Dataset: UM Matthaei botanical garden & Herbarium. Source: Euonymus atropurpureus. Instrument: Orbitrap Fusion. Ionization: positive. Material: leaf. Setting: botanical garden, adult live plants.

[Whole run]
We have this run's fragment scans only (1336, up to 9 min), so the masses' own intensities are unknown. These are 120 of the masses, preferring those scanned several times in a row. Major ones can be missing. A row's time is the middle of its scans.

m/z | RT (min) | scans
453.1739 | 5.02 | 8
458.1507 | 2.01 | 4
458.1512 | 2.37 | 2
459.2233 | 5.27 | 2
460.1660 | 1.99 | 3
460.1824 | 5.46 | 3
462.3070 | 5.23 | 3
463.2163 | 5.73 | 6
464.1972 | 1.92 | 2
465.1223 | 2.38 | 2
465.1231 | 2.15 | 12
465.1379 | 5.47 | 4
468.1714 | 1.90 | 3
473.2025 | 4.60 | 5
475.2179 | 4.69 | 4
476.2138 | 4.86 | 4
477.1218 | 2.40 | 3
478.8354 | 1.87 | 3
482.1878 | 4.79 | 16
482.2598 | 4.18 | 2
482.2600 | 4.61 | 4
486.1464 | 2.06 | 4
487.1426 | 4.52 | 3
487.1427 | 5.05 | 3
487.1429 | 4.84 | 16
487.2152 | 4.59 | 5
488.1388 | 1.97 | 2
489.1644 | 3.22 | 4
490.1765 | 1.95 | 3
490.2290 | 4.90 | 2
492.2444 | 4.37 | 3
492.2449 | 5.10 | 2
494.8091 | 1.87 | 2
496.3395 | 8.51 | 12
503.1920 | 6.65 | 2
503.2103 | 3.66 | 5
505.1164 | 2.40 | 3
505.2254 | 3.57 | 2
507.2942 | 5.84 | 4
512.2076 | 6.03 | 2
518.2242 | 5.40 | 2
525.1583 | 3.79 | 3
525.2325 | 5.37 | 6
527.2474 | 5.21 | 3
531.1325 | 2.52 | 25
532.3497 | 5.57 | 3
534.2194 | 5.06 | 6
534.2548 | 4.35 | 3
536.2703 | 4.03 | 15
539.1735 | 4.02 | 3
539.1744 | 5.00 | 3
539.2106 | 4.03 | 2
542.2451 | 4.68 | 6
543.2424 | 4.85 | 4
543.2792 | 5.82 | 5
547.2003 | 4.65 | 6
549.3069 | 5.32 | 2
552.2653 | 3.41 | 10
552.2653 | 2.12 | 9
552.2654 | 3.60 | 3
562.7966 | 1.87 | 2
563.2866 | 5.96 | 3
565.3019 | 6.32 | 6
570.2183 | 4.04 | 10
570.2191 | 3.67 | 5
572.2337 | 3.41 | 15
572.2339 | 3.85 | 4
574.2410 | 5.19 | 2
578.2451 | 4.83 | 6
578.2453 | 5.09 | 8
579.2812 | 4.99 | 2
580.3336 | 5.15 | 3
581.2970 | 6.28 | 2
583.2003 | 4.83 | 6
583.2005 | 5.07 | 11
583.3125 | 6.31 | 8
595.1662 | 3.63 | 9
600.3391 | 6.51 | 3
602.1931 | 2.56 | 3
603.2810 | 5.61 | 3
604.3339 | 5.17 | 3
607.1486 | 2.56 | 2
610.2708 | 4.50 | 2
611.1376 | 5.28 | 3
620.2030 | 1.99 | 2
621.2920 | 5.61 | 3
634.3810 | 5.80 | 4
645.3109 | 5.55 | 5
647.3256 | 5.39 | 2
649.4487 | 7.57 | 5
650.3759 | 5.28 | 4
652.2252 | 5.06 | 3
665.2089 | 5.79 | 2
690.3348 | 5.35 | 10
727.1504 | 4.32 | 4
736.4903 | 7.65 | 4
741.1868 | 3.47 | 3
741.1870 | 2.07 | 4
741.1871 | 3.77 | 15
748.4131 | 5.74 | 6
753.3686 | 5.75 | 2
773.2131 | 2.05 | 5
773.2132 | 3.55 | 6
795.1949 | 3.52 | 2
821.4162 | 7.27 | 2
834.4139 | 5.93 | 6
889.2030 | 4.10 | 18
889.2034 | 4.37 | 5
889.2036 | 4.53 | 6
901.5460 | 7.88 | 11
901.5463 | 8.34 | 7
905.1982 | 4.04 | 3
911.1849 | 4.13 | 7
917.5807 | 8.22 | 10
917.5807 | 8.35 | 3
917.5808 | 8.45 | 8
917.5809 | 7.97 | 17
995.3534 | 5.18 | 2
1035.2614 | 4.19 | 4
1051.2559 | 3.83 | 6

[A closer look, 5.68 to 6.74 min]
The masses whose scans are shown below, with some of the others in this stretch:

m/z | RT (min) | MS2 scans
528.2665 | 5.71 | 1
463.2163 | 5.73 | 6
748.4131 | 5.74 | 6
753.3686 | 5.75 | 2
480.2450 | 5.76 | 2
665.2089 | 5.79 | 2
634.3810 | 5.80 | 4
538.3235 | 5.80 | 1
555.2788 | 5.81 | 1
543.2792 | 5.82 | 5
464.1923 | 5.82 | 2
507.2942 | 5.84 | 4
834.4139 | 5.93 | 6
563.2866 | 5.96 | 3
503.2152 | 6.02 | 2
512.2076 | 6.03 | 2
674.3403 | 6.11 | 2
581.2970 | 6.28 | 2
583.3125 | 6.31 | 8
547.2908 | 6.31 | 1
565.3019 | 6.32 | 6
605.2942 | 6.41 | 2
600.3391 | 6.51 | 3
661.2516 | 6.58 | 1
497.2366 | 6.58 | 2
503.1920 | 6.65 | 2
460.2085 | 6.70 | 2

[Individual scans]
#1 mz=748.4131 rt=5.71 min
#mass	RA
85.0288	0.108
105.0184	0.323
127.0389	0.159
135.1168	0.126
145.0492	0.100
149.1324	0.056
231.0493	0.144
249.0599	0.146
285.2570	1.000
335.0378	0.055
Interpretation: Ion C36H62NO15+, likely [M+NH4]+ of C36H58O15; structure open.
Peak formulas, by exact mass: 285.2570 = C21H33+; 249.0599 = C9H13O8+; 231.0493 = C9H11O7+; 149.1324 = C11H17+; 145.0492 = C6H9O4+; 135.1168 = C10H15+; 127.0389 = C6H7O3+; 105.0184 = C3H5O4+; 85.0288 = C4H5O2+

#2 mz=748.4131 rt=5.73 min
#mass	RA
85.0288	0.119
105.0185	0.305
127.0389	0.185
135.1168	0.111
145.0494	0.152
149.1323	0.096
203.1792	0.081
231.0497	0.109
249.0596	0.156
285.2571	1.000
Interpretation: Ion C36H62NO15+, likely [M+NH4]+ of C36H58O15; structure open.
Peak formulas, by exact mass: 285.2571 = C21H33+; 249.0596 = C9H13O8+; 231.0497 = C9H11O7+; 203.1792 = C15H23+; 149.1323 = C11H17+; 145.0494 = C6H9O4+; 135.1168 = C10H15+; 127.0389 = C6H7O3+; 105.0185 = C3H5O4+; 85.0288 = C4H5O2+

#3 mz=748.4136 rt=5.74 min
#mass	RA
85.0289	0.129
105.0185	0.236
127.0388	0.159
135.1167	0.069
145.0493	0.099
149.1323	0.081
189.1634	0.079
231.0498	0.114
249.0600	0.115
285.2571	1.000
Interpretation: Ion C36H62NO15+, likely [M+NH4]+ of C36H58O15; structure open.
Peak formulas, by exact mass: 285.2571 = C21H33+; 249.0600 = C9H13O8+; 231.0498 = C9H11O7+; 189.1634 = C14H21+; 149.1323 = C11H17+; 145.0493 = C6H9O4+; 135.1167 = C10H15+; 127.0388 = C6H7O3+; 105.0185 = C3H5O4+; 85.0289 = C4H5O2+

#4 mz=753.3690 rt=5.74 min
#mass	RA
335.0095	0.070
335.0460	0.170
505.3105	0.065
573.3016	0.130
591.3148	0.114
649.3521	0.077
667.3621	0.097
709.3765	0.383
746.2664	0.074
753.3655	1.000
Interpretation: Elutes with scan 1, and the two masses fit one molecule, C36H58O15, as [M+NH4]+ there and [M+Na]+ here. That would make the ion C36H58NaO15+.
Peak formulas, by exact mass: 753.3655 = C36H58NaO15+ precursor; 709.3765 = C35H58NaO13+; 591.3148 = C30H48NaO10+; 573.3016 = C30H46NaO9+

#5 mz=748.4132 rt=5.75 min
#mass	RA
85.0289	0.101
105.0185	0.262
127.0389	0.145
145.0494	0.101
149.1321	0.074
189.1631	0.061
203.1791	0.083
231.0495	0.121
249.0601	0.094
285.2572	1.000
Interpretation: Ion C36H62NO15+, likely [M+NH4]+ of C36H58O15; structure open.
Peak formulas, by exact mass: 285.2572 = C21H33+; 249.0601 = C9H13O8+; 231.0495 = C9H11O7+; 203.1791 = C15H23+; 189.1631 = C14H21+; 149.1321 = C11H17+; 145.0494 = C6H9O4+; 127.0389 = C6H7O3+; 105.0185 = C3H5O4+; 85.0289 = C4H5O2+

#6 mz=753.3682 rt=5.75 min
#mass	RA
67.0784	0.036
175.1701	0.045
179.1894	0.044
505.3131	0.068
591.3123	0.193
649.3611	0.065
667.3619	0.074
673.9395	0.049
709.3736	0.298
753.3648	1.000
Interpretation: Appears at about the same time as scan 1, and together they fit one molecule, C36H58O15, as [M+NH4]+ there and [M+Na]+ here. That would make the ion C36H58NaO15+.

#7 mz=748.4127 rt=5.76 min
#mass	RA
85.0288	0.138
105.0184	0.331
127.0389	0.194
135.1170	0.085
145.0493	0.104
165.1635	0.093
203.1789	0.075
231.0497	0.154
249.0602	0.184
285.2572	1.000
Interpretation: Ion C36H62NO15+, likely [M+NH4]+ of C36H58O15; structure open.
Peak formulas, by exact mass: 285.2572 = C21H33+; 249.0602 = C9H13O8+; 231.0497 = C9H11O7+; 203.1789 = C15H23+; 165.1635 = C12H21+; 145.0493 = C6H9O4+; 135.1170 = C10H15+; 127.0389 = C6H7O3+; 105.0184 = C3H5O4+; 85.0288 = C4H5O2+

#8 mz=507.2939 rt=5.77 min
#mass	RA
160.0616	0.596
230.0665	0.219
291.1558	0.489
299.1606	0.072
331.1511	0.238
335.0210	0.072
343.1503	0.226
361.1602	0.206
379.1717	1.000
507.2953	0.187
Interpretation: Ion C26H44NaO8+, likely [M+Na]+ of C26H44O8; structure open. Class: Prenol lipids. This scan alone may not settle the call.
Peak formulas, by exact mass: 507.2953 = C26H44NaO8+ precursor; 379.1717 = C18H28NaO7+; 331.1511 = C17H24NaO5+; 299.1606 = C17H24NaO3+; 291.1558 = C15H24NaO4+

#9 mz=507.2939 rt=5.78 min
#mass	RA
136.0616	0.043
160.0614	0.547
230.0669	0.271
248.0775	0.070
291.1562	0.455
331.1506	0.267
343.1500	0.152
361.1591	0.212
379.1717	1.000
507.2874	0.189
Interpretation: Ion C26H44NaO8+, likely [M+Na]+ of C26H44O8; structure open. Class: Prenol lipids. This scan alone may not settle the call.
Peak formulas, by exact mass: 507.2874 = C26H44NaO8+ precursor; 379.1717 = C18H28NaO7+; 331.1506 = C17H24NaO5+; 291.1562 = C15H24NaO4+

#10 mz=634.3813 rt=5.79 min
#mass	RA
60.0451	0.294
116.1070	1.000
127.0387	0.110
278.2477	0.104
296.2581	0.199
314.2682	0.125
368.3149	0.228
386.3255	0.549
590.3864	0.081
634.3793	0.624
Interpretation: By mass alone: 60.0451 C2H6NO+. Ranked ion formulas (unconfirmed): C31H56NO12+, score 0.24.

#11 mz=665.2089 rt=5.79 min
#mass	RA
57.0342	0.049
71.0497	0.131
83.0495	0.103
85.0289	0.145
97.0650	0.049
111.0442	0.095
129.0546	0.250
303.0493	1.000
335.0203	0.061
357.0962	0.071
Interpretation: Ion C31H37O16+, likely [M+H]+ of C31H36O16; structure open. Class: Flavonoids.
Peak formulas, by exact mass: 357.0962 = C19H17O7+; 303.0493 = C15H11O7+; 129.0546 = C6H9O3+; 111.0442 = C6H7O2+; 97.0650 = C6H9O+; 85.0289 = C4H5O2+; 83.0495 = C5H7O+; 71.0497 = C4H7O+; 57.0342 = C3H5O+

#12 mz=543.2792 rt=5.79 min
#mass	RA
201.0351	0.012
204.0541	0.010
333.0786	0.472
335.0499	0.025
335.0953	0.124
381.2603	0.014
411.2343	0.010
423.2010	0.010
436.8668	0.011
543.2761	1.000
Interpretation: Ion formula probably C25H44NaO11+.
Peak formulas, by exact mass: 543.2761 = C25H44NaO11+ precursor; 335.0953 = C11H20NaO10+; 333.0786 = C11H18NaO10+

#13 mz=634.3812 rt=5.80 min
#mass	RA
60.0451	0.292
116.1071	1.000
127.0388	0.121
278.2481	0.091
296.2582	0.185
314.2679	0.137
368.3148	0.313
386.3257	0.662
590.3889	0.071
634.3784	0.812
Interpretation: Ranked ion formulas (unconfirmed): C31H56NO12+, score 0.51. If C31H56NO12+: assigned ions: 590.3889 C30H56NO10+, 386.3257 C22H44NO4+, 368.3148 C22H42NO3+, 314.2679 C18H36NO3+, 296.2582 C18H34NO2+, 278.2481 C18H32NO+, 127.0388 C6H7O3+, 116.1071 C6H14NO+, 60.0451 C2H6NO+.

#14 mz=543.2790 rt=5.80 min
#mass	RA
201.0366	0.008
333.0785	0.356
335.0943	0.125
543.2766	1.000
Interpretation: Ion formula probably C25H44NaO11+.
Peak formulas, by exact mass: 543.2766 = C25H44NaO11+ precursor; 335.0943 = C11H20NaO10+; 333.0785 = C11H18NaO10+

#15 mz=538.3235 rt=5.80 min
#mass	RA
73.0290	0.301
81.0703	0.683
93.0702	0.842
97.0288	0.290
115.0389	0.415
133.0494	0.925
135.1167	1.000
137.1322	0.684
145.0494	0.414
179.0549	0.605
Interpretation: Ion C25H48NO11+, likely [M+NH4]+ of C25H44O11; structure open.
Peak formulas, by exact mass: 179.0549 = C6H11O6+; 145.0494 = C6H9O4+; 137.1322 = C10H17+; 135.1167 = C10H15+; 133.0494 = C5H9O4+; 115.0389 = C5H7O3+; 97.0288 = C5H5O2+; 93.0702 = C7H9+; 81.0703 = C6H9+; 73.0290 = C3H5O2+

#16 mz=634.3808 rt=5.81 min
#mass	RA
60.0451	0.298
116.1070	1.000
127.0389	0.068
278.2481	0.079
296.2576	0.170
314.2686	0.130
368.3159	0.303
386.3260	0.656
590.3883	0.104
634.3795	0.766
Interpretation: Ranked ion formulas (unconfirmed): C31H56NO12+, score 0.55. If C31H56NO12+: peaks explained: 590.3883 C30H56NO10+, 386.3260 C22H44NO4+, 368.3159 C22H42NO3+, 314.2686 C18H36NO3+, 296.2576 C18H34NO2+, 278.2481 C18H32NO+, 127.0389 C6H7O3+.

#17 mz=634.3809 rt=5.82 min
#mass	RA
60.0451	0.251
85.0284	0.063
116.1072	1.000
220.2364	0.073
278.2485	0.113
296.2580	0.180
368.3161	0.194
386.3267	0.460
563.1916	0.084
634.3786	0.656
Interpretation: By mass alone: 116.1072 C6H14NO+, 85.0284 C4H5O2+, 60.0451 C2H6NO+. Ranked ion formulas (unconfirmed): C31H56NO12+, score 0.50.

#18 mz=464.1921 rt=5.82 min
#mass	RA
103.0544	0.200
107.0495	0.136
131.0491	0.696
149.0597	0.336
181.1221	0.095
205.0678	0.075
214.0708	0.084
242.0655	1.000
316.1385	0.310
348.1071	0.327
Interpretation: By mass alone: 107.0495 C7H7O+, 103.0544 C8H7+.

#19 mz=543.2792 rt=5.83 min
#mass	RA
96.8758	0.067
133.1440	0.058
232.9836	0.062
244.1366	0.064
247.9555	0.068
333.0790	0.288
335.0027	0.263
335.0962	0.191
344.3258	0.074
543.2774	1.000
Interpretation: Comes out with scan 15, and the two masses fit one molecule, C25H44O11, as [M+NH4]+ there and [M+Na]+ here. That would make the ion C25H44NaO11+.

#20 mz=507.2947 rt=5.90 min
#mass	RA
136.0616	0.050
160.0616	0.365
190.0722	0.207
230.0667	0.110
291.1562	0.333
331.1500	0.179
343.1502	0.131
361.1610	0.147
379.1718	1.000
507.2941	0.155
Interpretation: Ion C26H44NaO8+, likely [M+Na]+ of C26H44O8; structure open. This scan alone may not settle the call.
Peak formulas, by exact mass: 507.2941 = C26H44NaO8+ precursor; 379.1718 = C18H28NaO7+; 361.1610 = C18H26NaO6+; 291.1562 = C15H24NaO4+

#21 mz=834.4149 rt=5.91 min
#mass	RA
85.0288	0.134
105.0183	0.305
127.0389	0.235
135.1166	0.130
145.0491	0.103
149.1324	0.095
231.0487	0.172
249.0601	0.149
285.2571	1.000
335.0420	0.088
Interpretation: Ion C39H64NO18+, likely [M+NH4]+ of C39H60O18; structure open. Class: Steroids and steroid derivatives.
Peak formulas, by exact mass: 285.2571 = C21H33+; 249.0601 = C9H13O8+; 149.1324 = C11H17+; 145.0491 = C6H9O4+; 135.1166 = C10H15+; 127.0389 = C6H7O3+; 105.0183 = C3H5O4+; 85.0288 = C4H5O2+

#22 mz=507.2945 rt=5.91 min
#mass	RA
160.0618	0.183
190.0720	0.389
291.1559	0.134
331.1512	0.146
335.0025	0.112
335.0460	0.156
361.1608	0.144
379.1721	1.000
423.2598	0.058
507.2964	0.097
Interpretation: Ion C26H44NaO8+, likely [M+Na]+ of C26H44O8; structure open. This scan alone may not settle the call.
Peak formulas, by exact mass: 507.2964 = C26H44NaO8+ precursor; 379.1721 = C18H28NaO7+; 361.1608 = C18H26NaO6+; 331.1512 = C17H24NaO5+; 291.1559 = C15H24NaO4+

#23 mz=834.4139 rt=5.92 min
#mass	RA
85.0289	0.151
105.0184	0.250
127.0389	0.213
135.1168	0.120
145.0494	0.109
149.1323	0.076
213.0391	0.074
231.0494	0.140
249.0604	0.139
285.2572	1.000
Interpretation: Ion C39H64NO18+, likely [M+NH4]+ of C39H60O18; structure open. Class: Steroids and steroid derivatives.
Peak formulas, by exact mass: 285.2572 = C21H33+; 249.0604 = C9H13O8+; 231.0494 = C9H11O7+; 213.0391 = C9H9O6+; 149.1323 = C11H17+; 145.0494 = C6H9O4+; 135.1168 = C10H15+; 127.0389 = C6H7O3+; 105.0184 = C3H5O4+; 85.0289 = C4H5O2+

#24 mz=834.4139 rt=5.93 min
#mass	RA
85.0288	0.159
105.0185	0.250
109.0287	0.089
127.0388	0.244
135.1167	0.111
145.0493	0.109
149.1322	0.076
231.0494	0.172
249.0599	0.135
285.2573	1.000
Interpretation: Ion C39H64NO18+, likely [M+NH4]+ of C39H60O18; structure open. Class: Steroids and steroid derivatives.
Peak formulas, by exact mass: 285.2573 = C21H33+; 249.0599 = C9H13O8+; 231.0494 = C9H11O7+; 149.1322 = C11H17+; 145.0493 = C6H9O4+; 135.1167 = C10H15+; 127.0388 = C6H7O3+; 109.0287 = C6H5O2+; 105.0185 = C3H5O4+; 85.0288 = C4H5O2+

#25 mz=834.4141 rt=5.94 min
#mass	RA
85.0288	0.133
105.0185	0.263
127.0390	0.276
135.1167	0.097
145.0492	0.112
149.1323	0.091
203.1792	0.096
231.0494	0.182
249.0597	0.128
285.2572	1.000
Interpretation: Ion C39H64NO18+, likely [M+NH4]+ of C39H60O18; structure open. Class: Steroids and steroid derivatives.
Peak formulas, by exact mass: 285.2572 = C21H33+; 249.0597 = C9H13O8+; 231.0494 = C9H11O7+; 203.1792 = C15H23+; 149.1323 = C11H17+; 145.0492 = C6H9O4+; 135.1167 = C10H15+; 127.0390 = C6H7O3+; 105.0185 = C3H5O4+; 85.0288 = C4H5O2+

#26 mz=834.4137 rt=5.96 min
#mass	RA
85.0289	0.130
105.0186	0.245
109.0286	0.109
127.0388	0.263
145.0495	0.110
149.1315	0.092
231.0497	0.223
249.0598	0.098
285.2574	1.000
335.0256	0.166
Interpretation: Ion C39H64NO18+, likely [M+NH4]+ of C39H60O18; structure open. Class: Steroids and steroid derivatives.
Peak formulas, by exact mass: 335.0256 = C11H11O12+; 285.2574 = C21H33+; 249.0598 = C9H13O8+; 231.0497 = C9H11O7+; 145.0495 = C6H9O4+; 127.0388 = C6H7O3+; 109.0286 = C6H5O2+; 105.0186 = C3H5O4+; 85.0289 = C4H5O2+

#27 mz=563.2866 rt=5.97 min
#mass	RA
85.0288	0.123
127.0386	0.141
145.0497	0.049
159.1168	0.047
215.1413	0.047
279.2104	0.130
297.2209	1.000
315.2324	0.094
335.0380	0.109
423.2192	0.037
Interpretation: Composition C30H43O10+; not identified further. Class: Steroids and steroid derivatives.
Peak formulas, by exact mass: 315.2324 = C21H31O2+; 297.2209 = C21H29O+; 279.2104 = C21H27+; 159.1168 = C12H15+; 145.0497 = C6H9O4+; 127.0386 = C6H7O3+; 85.0288 = C4H5O2+

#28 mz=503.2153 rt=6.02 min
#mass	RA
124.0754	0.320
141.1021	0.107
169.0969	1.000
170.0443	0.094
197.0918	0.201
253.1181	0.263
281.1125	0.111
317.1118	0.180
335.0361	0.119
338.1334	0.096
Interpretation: No confident match or formula.

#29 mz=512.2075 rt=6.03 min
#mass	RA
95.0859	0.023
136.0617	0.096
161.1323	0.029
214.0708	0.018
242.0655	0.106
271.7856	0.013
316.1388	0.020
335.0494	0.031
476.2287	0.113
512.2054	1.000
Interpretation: By mass alone: 161.1323 C12H17+, 95.0859 C7H11+.

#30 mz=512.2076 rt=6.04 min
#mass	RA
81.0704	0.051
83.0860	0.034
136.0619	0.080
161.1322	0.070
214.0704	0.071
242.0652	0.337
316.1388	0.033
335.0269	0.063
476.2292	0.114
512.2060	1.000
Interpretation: By mass alone: 161.1322 C12H17+, 83.0860 C6H11+, 81.0704 C6H9+.

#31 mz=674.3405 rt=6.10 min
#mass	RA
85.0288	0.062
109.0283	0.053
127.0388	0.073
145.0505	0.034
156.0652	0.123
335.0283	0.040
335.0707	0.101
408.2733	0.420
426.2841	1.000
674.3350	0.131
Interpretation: Composition C32H52NO14+; not identified further. Class: Prenol lipids. This scan alone may not settle the call.
Peak formulas, by exact mass: 674.3350 = C32H52NO14+ precursor; 426.2841 = C23H40NO6+; 408.2733 = C23H38NO5+; 156.0652 = C7H10NO3+; 127.0388 = C6H7O3+; 109.0283 = C6H5O2+; 85.0288 = C4H5O2+

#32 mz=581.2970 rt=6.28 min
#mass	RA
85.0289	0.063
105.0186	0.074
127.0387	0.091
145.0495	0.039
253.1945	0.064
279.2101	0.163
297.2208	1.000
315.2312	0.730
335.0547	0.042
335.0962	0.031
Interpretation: Composition C30H45O11+; not identified further.
Peak formulas, by exact mass: 315.2312 = C21H31O2+; 297.2208 = C21H29O+; 279.2101 = C21H27+; 253.1945 = C19H25+; 127.0387 = C6H7O3+; 105.0186 = C3H5O4+; 85.0289 = C4H5O2+

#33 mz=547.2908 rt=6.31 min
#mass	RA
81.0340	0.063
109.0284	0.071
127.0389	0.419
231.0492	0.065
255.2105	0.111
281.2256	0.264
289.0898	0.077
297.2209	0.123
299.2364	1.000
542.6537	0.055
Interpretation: Composition C30H43O9+; not identified further. Another ion of the same compound would help confirm this.
Peak formulas, by exact mass: 299.2364 = C21H31O+; 297.2209 = C21H29O+; 281.2256 = C21H29+; 255.2105 = C19H27+; 231.0492 = C9H11O7+; 127.0389 = C6H7O3+; 109.0284 = C6H5O2+; 81.0340 = C5H5O+

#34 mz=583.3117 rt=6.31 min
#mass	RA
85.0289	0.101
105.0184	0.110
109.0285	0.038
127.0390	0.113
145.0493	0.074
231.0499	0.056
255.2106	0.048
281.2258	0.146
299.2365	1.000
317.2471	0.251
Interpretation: Ion C30H47O11+, likely [M+H]+ of C30H46O11; structure open. Class: Steroids and steroid derivatives.
Candidates for C30H46O11 [M+H]+, with the chance of each: 15% CC(=O)C1CCC2(O)C3CCC4CC(OC5OC(COC(=O)CC(=O)O)C(O)C(O)C5O)CCC4(C)C3CCC12C (in silico); 85% none of these
Peak formulas, by exact mass: 317.2471 = C21H33O2+; 299.2365 = C21H31O+; 281.2258 = C21H29+; 255.2106 = C19H27+; 231.0499 = C9H11O7+; 145.0493 = C6H9O4+; 127.0390 = C6H7O3+; 105.0184 = C3H5O4+; 85.0289 = C4H5O2+

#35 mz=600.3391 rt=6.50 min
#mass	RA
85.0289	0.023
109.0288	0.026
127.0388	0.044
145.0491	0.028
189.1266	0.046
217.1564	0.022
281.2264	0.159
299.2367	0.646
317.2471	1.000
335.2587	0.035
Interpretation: Composition C30H50NO11+; not identified further. Another ion of the same compound would help confirm this.
Peak formulas, by exact mass: 317.2471 = C21H33O2+; 299.2367 = C21H31O+; 281.2264 = C21H29+; 189.1266 = C13H17O+; 127.0388 = C6H7O3+

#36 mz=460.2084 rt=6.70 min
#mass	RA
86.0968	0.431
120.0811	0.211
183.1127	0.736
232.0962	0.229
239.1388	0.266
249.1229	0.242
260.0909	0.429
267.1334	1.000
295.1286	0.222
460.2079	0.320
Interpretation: Ranked ion formulas (unconfirmed): C23H30N3O7+, score 0.83. Top candidate: [M+H]+ of C23H29N3O7. If C23H30N3O7+: fragment formulas: 295.1286 C14H19N2O5+, 267.1334 C13H19N2O4+, 260.0909 C14H14NO4+, 249.1229 C13H17N2O3+, 239.1388 C12H19N2O3+, 232.0962 C13H14NO3+, 183.1127 C9H15N2O2+, 120.0811 C8H10N+, 86.0968 C5H12N+.

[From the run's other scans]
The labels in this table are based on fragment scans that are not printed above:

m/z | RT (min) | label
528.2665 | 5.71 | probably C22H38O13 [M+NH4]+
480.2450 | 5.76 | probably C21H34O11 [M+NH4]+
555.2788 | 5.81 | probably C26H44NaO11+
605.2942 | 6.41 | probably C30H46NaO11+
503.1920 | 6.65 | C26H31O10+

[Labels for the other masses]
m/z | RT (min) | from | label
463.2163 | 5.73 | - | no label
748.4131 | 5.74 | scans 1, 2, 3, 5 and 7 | probably C36H58O15 [M+NH4]+
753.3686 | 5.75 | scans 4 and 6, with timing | probably [M+Na]+ of the molecule that gives 748.4131 (C36H58O15)
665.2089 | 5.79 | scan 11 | probably C31H36O16 [M+H]+
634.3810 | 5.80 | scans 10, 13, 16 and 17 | no label
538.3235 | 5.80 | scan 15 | probably C25H44O11 [M+NH4]+
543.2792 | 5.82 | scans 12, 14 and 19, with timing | probably [M+Na]+ of the molecule that gives 538.3235 (C25H44O11)
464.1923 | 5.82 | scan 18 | no label
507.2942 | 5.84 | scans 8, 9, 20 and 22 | probably C26H44O8 [M+Na]+
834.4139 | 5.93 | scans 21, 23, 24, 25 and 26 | probably C39H60O18 [M+NH4]+
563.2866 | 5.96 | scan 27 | C30H43O10+
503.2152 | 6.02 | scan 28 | no label
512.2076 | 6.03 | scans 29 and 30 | no label
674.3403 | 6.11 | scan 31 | probably C32H52NO14+
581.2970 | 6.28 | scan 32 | C30H45O11+
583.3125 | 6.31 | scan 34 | probably C30H46O11 [M+H]+
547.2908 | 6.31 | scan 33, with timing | probably [M+H-2H2O]+ of the molecule that gives 583.3125 (C30H46O11)
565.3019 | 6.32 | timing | probably [M+H-H2O]+ of the molecule that gives 583.3125 (C30H46O11)
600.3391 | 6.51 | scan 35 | probably C30H50NO11+
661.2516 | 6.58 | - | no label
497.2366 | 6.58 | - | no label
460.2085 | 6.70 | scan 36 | no label

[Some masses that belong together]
- At 5.74 min, 2 masses probably come from one molecule, C36H58O15: 748.4131 [M+NH4]+ and 753.3686 [M+Na]+.
- At 5.80 min, 2 masses probably come from one molecule, C25H44O11: 538.3235 [M+NH4]+ and 543.2792 [M+Na]+.
- At 6.31 min, 3 masses probably come from one molecule, C30H46O11: 583.3125 [M+H]+, 565.3019 [M+H-H2O]+ and 547.2908 [M+H-2H2O]+.